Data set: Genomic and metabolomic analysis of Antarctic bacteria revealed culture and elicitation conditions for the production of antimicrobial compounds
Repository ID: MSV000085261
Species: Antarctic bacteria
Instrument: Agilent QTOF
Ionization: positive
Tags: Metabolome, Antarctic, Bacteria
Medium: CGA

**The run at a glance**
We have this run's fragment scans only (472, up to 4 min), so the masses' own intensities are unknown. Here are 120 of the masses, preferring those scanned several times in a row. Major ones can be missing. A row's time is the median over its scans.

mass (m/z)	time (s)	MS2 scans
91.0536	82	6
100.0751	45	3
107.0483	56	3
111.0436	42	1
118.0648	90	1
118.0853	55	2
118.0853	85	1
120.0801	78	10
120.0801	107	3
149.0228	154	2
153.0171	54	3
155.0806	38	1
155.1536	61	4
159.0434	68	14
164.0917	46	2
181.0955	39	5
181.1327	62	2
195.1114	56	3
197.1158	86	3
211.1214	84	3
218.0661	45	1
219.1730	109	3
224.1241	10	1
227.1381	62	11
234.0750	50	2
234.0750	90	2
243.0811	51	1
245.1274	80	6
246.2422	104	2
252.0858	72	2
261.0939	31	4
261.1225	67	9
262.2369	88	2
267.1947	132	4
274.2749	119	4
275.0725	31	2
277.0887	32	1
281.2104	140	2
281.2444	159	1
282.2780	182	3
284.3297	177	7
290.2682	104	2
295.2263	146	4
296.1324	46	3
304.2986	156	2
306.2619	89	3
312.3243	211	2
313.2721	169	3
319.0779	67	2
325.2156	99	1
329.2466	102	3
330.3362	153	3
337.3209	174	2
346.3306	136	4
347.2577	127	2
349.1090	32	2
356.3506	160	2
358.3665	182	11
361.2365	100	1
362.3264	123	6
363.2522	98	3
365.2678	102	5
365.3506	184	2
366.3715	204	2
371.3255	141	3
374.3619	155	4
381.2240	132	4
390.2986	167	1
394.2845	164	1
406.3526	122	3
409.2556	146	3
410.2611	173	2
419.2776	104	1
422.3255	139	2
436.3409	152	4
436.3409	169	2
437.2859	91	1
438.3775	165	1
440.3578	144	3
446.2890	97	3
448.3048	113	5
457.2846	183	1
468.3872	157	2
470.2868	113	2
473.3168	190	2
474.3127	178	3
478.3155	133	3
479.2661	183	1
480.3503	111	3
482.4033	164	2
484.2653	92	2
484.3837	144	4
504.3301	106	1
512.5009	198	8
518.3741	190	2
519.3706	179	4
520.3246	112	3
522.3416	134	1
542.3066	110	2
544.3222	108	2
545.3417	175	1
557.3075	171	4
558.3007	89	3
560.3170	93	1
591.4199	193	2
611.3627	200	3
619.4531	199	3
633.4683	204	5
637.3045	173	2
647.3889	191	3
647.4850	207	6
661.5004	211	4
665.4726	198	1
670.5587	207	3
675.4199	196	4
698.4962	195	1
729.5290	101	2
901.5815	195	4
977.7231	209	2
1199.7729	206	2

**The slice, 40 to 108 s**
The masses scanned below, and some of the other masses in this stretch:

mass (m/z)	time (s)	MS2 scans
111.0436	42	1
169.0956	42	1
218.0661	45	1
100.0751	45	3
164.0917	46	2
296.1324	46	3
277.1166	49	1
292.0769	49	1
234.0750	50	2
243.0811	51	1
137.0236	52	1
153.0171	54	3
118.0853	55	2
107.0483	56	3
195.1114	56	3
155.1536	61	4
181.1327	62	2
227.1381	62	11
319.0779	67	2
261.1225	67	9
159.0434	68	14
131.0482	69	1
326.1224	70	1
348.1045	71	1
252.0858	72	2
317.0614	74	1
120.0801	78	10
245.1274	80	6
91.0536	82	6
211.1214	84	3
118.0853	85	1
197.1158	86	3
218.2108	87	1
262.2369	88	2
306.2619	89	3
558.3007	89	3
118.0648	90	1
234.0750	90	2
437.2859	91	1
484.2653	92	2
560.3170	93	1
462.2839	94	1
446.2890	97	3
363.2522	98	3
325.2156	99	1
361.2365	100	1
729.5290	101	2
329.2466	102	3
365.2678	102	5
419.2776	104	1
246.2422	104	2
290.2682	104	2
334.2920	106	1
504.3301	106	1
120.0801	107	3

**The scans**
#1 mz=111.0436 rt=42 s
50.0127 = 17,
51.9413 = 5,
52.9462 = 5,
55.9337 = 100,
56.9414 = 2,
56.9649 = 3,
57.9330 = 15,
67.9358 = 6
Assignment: Best ion formula, uncertain: C6H7O2+. Another ion of the same compound would help confirm this. Some main peaks are unassigned, so the spectrum may be mixed.

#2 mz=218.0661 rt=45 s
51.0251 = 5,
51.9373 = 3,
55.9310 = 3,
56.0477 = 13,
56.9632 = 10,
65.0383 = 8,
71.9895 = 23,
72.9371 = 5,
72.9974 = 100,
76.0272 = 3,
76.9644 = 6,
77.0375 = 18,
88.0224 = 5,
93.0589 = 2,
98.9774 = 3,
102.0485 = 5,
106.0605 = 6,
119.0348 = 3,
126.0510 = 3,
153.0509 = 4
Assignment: Tentative formulas, best first: C9H16NOS2+ 0.30. Fragments with one fitting formula: 56.0477 C3H6N+.

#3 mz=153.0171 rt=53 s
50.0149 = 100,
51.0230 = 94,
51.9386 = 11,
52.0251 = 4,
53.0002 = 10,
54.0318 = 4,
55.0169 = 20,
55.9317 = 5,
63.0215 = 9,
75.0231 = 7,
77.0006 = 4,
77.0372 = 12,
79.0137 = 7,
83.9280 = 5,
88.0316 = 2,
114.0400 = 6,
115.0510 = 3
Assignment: Best ion formula, uncertain: C7H5O4+. (p = 0.80).
Assigned peaks: 63.0215 = C5H3+ | 55.0169 = C3H3O+ | 51.0230 = C4H3+

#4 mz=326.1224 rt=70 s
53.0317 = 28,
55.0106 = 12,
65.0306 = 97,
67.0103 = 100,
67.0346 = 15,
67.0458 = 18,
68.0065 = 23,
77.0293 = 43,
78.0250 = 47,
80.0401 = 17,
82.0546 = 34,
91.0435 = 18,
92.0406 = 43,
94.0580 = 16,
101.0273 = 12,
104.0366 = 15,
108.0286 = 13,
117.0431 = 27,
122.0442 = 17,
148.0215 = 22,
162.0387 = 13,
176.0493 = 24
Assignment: No confident match or formula.

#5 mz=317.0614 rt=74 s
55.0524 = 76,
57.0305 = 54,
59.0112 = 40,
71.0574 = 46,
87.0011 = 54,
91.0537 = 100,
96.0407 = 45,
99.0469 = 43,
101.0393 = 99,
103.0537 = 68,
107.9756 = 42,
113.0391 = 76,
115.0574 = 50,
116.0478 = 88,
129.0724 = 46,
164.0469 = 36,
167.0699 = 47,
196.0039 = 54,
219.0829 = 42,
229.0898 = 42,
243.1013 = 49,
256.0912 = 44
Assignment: Best ion formula, uncertain: C14H14NaO7+. Another ion of the same compound would help confirm this.

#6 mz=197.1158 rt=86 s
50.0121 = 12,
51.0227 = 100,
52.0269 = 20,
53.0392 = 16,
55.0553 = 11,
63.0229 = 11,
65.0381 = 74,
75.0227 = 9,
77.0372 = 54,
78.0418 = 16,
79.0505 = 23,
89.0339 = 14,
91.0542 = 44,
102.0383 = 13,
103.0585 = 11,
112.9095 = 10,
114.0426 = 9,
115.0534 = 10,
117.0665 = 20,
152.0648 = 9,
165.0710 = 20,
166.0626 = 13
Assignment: C11H17O3+; most likely C11H16O3 as [M+H]+. No structure assigned. (p = 0.81).
Assigned peaks: 115.0534 = C9H7+ | 91.0542 = C7H7+ | 77.0372 = C6H5+ | 65.0381 = C5H5+ | 63.0229 = C5H3+ | 55.0553 = C4H7+ | 53.0392 = C4H5+ | 51.0227 = C4H3+

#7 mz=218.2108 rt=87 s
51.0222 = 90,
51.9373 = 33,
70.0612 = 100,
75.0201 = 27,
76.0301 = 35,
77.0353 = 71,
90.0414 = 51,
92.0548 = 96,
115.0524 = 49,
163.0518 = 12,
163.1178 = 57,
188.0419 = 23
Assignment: Best ion formula, uncertain: C12H28NO2+. This scan alone may not settle the call. Some main peaks are unassigned, so the spectrum may be mixed.

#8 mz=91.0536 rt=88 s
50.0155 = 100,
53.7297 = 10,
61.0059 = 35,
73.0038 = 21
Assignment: Best ion formula, uncertain: C7H7+. This scan alone may not settle the call. (p = 0.82)

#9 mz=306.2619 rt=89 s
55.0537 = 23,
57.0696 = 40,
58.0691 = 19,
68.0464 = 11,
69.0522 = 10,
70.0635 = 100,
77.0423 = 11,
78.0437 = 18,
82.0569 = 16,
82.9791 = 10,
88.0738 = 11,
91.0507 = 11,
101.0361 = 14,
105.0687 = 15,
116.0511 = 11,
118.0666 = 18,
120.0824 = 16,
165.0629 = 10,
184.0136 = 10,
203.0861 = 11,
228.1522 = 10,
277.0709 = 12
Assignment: C16H36NO4+; most likely C16H35NO4 as [M+H]+. No structure assigned. (p = 0.80).
Ranked candidates for C16H35NO4 [M+H]+: 0.20 2-[2-[2-(2-hydroxyethoxy)ethyl-octylamino]ethoxy]ethanol, CCCCCCCCN(CCOCCO)CCOCCO | 0.80 other
Assigned peaks: 105.0687 = C8H9+ | 88.0738 = C4H10NO+ | 70.0635 = C4H8N+ | 57.0696 = C4H9+ | 55.0537 = C4H7+

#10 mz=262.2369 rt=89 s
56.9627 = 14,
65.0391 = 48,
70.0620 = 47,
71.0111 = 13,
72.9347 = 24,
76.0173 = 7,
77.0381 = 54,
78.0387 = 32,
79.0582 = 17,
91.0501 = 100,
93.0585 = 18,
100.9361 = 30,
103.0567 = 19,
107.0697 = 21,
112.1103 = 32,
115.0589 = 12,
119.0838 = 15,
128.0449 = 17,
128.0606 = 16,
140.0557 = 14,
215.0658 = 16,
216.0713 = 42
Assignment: Composition C14H32NO3+; not identified further. This scan alone may not settle the call. Some main peaks are unassigned, so the spectrum may be mixed.

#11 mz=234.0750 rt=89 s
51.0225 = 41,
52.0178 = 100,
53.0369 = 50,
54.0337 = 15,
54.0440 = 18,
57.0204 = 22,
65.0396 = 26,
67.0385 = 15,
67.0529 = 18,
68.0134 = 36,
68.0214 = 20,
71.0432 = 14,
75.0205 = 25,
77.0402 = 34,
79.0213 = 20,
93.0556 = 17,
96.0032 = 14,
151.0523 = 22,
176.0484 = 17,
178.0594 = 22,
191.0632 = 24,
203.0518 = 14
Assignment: Best ion formula, uncertain: C12H12NO4+. This spectrum alone may not be enough to confirm it. (p = 0.56).
Assigned peaks: 68.0134 = C3H2NO+ | 67.0529 = C5H7+ | 65.0396 = C5H5+ | 54.0337 = C3H4N+ | 53.0369 = C4H5+ | 52.0178 = C3H2N+ | 51.0225 = C4H3+

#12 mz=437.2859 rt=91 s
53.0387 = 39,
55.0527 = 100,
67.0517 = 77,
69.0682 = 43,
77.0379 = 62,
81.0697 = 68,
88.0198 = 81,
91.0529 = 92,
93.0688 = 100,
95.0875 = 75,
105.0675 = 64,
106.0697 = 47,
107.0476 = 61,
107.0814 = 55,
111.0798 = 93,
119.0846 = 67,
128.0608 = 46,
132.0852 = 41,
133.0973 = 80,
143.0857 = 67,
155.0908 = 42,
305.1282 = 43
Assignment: Best ion formula, uncertain: C25H41O6+. (p = 0.87).
Assigned peaks: 143.0857 = C11H11+ | 119.0846 = C9H11+ | 111.0798 = C7H11O+ | 107.0476 = C7H7O+ | 93.0688 = C7H9+ | 91.0529 = C7H7+ | 81.0697 = C6H9+ | 77.0379 = C6H5+ | 69.0682 = C5H9+ | 55.0527 = C4H7+ | 53.0387 = C4H5+

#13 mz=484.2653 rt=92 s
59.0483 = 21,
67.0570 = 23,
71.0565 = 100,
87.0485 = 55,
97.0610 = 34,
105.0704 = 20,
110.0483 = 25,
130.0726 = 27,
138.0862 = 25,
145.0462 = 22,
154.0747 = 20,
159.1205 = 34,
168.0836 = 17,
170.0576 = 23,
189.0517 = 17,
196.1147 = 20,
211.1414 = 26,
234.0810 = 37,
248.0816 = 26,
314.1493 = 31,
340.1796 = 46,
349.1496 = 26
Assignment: Best ion formula, uncertain: C26H39NNaO6+. Another ion of the same compound would help confirm this.

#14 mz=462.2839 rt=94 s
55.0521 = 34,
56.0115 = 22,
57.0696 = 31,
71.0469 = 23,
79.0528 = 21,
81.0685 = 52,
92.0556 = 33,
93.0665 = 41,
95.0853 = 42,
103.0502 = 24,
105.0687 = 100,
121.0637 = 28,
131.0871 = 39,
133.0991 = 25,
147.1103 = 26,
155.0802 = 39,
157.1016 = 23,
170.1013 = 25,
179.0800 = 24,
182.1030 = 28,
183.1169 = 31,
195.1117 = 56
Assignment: Best ion formula, uncertain: C26H40NO6+.

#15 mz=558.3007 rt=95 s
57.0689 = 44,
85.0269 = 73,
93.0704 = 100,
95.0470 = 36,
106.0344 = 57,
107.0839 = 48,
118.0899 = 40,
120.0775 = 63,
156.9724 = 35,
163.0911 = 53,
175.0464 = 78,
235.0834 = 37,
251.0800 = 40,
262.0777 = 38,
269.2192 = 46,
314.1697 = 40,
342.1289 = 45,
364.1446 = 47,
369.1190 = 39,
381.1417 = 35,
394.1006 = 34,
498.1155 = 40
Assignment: Best ion formula, uncertain: C29H45NNaO8+. Another ion of the same compound would help confirm this. (p = 0.74).
Assigned peaks: 342.1289 = C17H21NNaO5+ | 314.1697 = C17H25NNaO3+ | 156.9724 = C3H2NaO6+ | 120.0775 = C6H11NNa+ | 95.0470 = C4H8NaO+ | 93.0704 = C7H9+ | 57.0689 = C4H9+

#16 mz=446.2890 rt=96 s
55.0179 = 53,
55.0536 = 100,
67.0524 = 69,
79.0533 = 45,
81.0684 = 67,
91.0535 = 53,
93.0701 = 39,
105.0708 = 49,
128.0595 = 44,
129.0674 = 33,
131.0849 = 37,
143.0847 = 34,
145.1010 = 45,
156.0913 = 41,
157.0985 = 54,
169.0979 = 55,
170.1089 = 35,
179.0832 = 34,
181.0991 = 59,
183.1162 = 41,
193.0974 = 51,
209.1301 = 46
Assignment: Best ion formula, uncertain: C26H40NO5+. (p = 0.84).
Assigned peaks: 209.1301 = C16H17+ | 183.1162 = C14H15+ | 181.0991 = C14H13+ | 179.0832 = C14H11+ | 145.1010 = C11H13+ | 143.0847 = C11H11+ | 131.0849 = C10H11+ | 105.0708 = C8H9+ | 93.0701 = C7H9+ | 91.0535 = C7H7+ | 81.0684 = C6H9+ | 79.0533 = C6H7+ | 67.0524 = C5H7+ | 55.0536 = C4H7+ | 55.0179 = C3H3O+

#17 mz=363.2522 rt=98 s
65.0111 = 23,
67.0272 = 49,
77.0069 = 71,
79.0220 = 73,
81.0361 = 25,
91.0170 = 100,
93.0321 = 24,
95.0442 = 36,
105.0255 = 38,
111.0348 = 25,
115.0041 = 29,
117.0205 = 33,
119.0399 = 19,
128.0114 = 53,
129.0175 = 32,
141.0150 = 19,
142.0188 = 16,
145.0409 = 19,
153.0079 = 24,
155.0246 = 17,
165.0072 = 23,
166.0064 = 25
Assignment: Composition C22H35O4+; not identified further. This scan alone may not settle the call. Some main peaks are unassigned, so the spectrum may be mixed.

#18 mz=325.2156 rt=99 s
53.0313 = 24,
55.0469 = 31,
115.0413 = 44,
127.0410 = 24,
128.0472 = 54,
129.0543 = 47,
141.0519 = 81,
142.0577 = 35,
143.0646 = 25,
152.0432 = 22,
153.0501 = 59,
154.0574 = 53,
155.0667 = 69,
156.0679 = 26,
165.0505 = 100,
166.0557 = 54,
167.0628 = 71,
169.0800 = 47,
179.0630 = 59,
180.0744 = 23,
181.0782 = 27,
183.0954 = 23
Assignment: Composition C22H29O2+; not identified further. This scan alone may not settle the call. Some main peaks are unassigned, so the spectrum may be mixed.

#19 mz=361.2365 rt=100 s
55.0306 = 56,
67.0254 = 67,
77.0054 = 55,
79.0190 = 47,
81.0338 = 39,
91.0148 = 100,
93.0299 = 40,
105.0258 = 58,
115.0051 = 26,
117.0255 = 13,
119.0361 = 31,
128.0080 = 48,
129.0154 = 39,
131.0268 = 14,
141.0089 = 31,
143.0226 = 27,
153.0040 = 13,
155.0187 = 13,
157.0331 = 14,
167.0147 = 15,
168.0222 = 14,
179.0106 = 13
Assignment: Composition C22H33O4+; not identified further. This scan alone may not settle the call. Some main peaks are unassigned, so the spectrum may be mixed.

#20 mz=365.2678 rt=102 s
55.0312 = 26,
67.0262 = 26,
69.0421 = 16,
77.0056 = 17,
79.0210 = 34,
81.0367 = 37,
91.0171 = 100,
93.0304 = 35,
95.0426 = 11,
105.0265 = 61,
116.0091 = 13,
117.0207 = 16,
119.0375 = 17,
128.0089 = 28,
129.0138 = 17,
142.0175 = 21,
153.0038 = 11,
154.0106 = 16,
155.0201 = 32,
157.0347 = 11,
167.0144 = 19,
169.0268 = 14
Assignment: Composition C22H37O4+; not identified further. This scan alone may not settle the call. Some main peaks are unassigned, so the spectrum may be mixed.

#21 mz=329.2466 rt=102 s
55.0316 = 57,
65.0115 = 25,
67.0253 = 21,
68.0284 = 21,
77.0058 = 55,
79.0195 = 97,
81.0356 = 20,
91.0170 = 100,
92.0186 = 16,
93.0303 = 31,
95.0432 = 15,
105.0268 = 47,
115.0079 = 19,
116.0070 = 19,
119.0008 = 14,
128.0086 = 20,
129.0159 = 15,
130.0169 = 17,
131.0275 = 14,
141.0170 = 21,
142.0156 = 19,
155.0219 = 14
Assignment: Composition C22H33O2+; not identified further. This scan alone may not settle the call. Some main peaks are unassigned, so the spectrum may be mixed.

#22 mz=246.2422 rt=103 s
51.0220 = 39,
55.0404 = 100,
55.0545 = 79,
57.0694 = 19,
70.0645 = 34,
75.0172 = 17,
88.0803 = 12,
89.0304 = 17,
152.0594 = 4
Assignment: Best ion formula, uncertain: C14H32NO2+. (p = 0.58).
Assigned peaks: 70.0645 = C4H8N+ | 57.0694 = C4H9+ | 55.0545 = C4H7+ | 51.0220 = C4H3+

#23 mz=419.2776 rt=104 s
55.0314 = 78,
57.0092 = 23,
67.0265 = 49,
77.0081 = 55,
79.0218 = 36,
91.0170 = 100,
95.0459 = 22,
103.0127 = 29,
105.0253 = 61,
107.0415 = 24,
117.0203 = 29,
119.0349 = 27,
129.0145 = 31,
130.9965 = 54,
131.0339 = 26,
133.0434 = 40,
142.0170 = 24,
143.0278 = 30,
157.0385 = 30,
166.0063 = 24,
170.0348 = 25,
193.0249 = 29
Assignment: Composition C25H39O5+; not identified further. This scan alone may not settle the call. Some main peaks are unassigned, so the spectrum may be mixed.

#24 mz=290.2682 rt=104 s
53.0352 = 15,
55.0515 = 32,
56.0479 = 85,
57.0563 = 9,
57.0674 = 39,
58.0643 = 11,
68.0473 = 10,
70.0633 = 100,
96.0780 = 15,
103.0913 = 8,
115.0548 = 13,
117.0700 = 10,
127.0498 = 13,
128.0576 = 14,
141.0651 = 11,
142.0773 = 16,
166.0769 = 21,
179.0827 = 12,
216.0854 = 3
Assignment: Best ion formula, uncertain: C16H36NO3+. This scan alone may not settle the call.

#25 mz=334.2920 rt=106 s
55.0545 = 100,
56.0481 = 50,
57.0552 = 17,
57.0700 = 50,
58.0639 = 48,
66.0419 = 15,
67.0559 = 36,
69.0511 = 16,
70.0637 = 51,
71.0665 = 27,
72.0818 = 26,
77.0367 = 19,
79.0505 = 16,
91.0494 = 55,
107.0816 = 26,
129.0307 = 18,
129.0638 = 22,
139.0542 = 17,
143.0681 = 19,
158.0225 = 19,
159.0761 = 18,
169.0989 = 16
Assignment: Fragments with one fitting formula: 72.0818 C4H10N+, 70.0637 C4H8N+, 58.0639 C3H8N+, 57.0700 C4H9+, 56.0481 C3H6N+, 55.0545 C4H7+.

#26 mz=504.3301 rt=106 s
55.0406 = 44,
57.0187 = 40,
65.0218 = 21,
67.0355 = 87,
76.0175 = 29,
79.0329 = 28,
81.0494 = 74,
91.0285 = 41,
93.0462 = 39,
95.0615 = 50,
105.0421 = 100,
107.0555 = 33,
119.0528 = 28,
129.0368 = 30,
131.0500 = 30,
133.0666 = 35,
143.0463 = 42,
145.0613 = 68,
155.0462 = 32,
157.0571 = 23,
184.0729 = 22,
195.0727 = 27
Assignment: Best ion formula, uncertain: C29H46NO6+. This scan alone may not settle the call. Some main peaks are unassigned, so the spectrum may be mixed.

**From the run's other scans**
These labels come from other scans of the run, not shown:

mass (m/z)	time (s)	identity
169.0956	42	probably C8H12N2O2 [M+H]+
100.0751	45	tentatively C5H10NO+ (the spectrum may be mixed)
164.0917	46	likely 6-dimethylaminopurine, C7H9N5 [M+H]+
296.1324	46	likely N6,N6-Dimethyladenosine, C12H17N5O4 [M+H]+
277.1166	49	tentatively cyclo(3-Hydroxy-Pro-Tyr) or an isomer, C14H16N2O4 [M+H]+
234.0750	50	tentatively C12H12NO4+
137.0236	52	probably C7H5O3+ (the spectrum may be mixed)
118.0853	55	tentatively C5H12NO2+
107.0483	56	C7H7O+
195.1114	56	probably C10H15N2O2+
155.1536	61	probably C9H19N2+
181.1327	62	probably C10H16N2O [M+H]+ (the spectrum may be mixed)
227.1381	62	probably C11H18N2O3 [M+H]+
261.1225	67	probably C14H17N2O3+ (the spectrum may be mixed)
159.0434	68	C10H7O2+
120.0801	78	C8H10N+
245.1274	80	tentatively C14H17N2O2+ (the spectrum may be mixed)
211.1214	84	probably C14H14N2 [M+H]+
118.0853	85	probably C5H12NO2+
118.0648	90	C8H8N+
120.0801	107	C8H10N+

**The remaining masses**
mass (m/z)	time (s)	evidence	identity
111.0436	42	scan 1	tentatively C6H7O2+ (the spectrum may be mixed)
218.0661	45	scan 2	unknown
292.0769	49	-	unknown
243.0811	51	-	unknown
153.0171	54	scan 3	tentatively C7H5O4+
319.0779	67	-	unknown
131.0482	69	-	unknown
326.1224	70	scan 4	unknown
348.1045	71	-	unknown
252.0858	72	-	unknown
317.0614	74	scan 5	tentatively C14H14NaO7+
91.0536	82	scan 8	tentatively C7H7+
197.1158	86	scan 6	probably C11H16O3 [M+H]+
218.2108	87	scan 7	tentatively C12H28NO2+ (the spectrum may be mixed)
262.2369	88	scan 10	probably C14H32NO3+ (the spectrum may be mixed)
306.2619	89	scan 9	probably C16H35NO4 [M+H]+
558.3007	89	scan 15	tentatively C29H45NNaO8+
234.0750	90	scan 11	tentatively C12H12NO4+
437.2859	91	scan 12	tentatively C25H41O6+
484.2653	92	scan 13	tentatively C26H39NNaO6+
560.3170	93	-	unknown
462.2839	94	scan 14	tentatively C26H40NO6+
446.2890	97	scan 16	tentatively C26H40NO5+
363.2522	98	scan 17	probably C22H35O4+ (the spectrum may be mixed)
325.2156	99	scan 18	probably C22H29O2+ (the spectrum may be mixed)
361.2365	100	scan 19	probably C22H33O4+ (the spectrum may be mixed)
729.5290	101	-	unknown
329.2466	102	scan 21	probably C22H33O2+ (the spectrum may be mixed)
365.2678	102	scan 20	probably C22H37O4+ (the spectrum may be mixed)
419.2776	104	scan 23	probably C25H39O5+ (the spectrum may be mixed)
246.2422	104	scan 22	tentatively C14H32NO2+
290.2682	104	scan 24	tentatively C16H36NO3+
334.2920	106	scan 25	unknown
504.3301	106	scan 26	tentatively C29H46NO6+ (the spectrum may be mixed)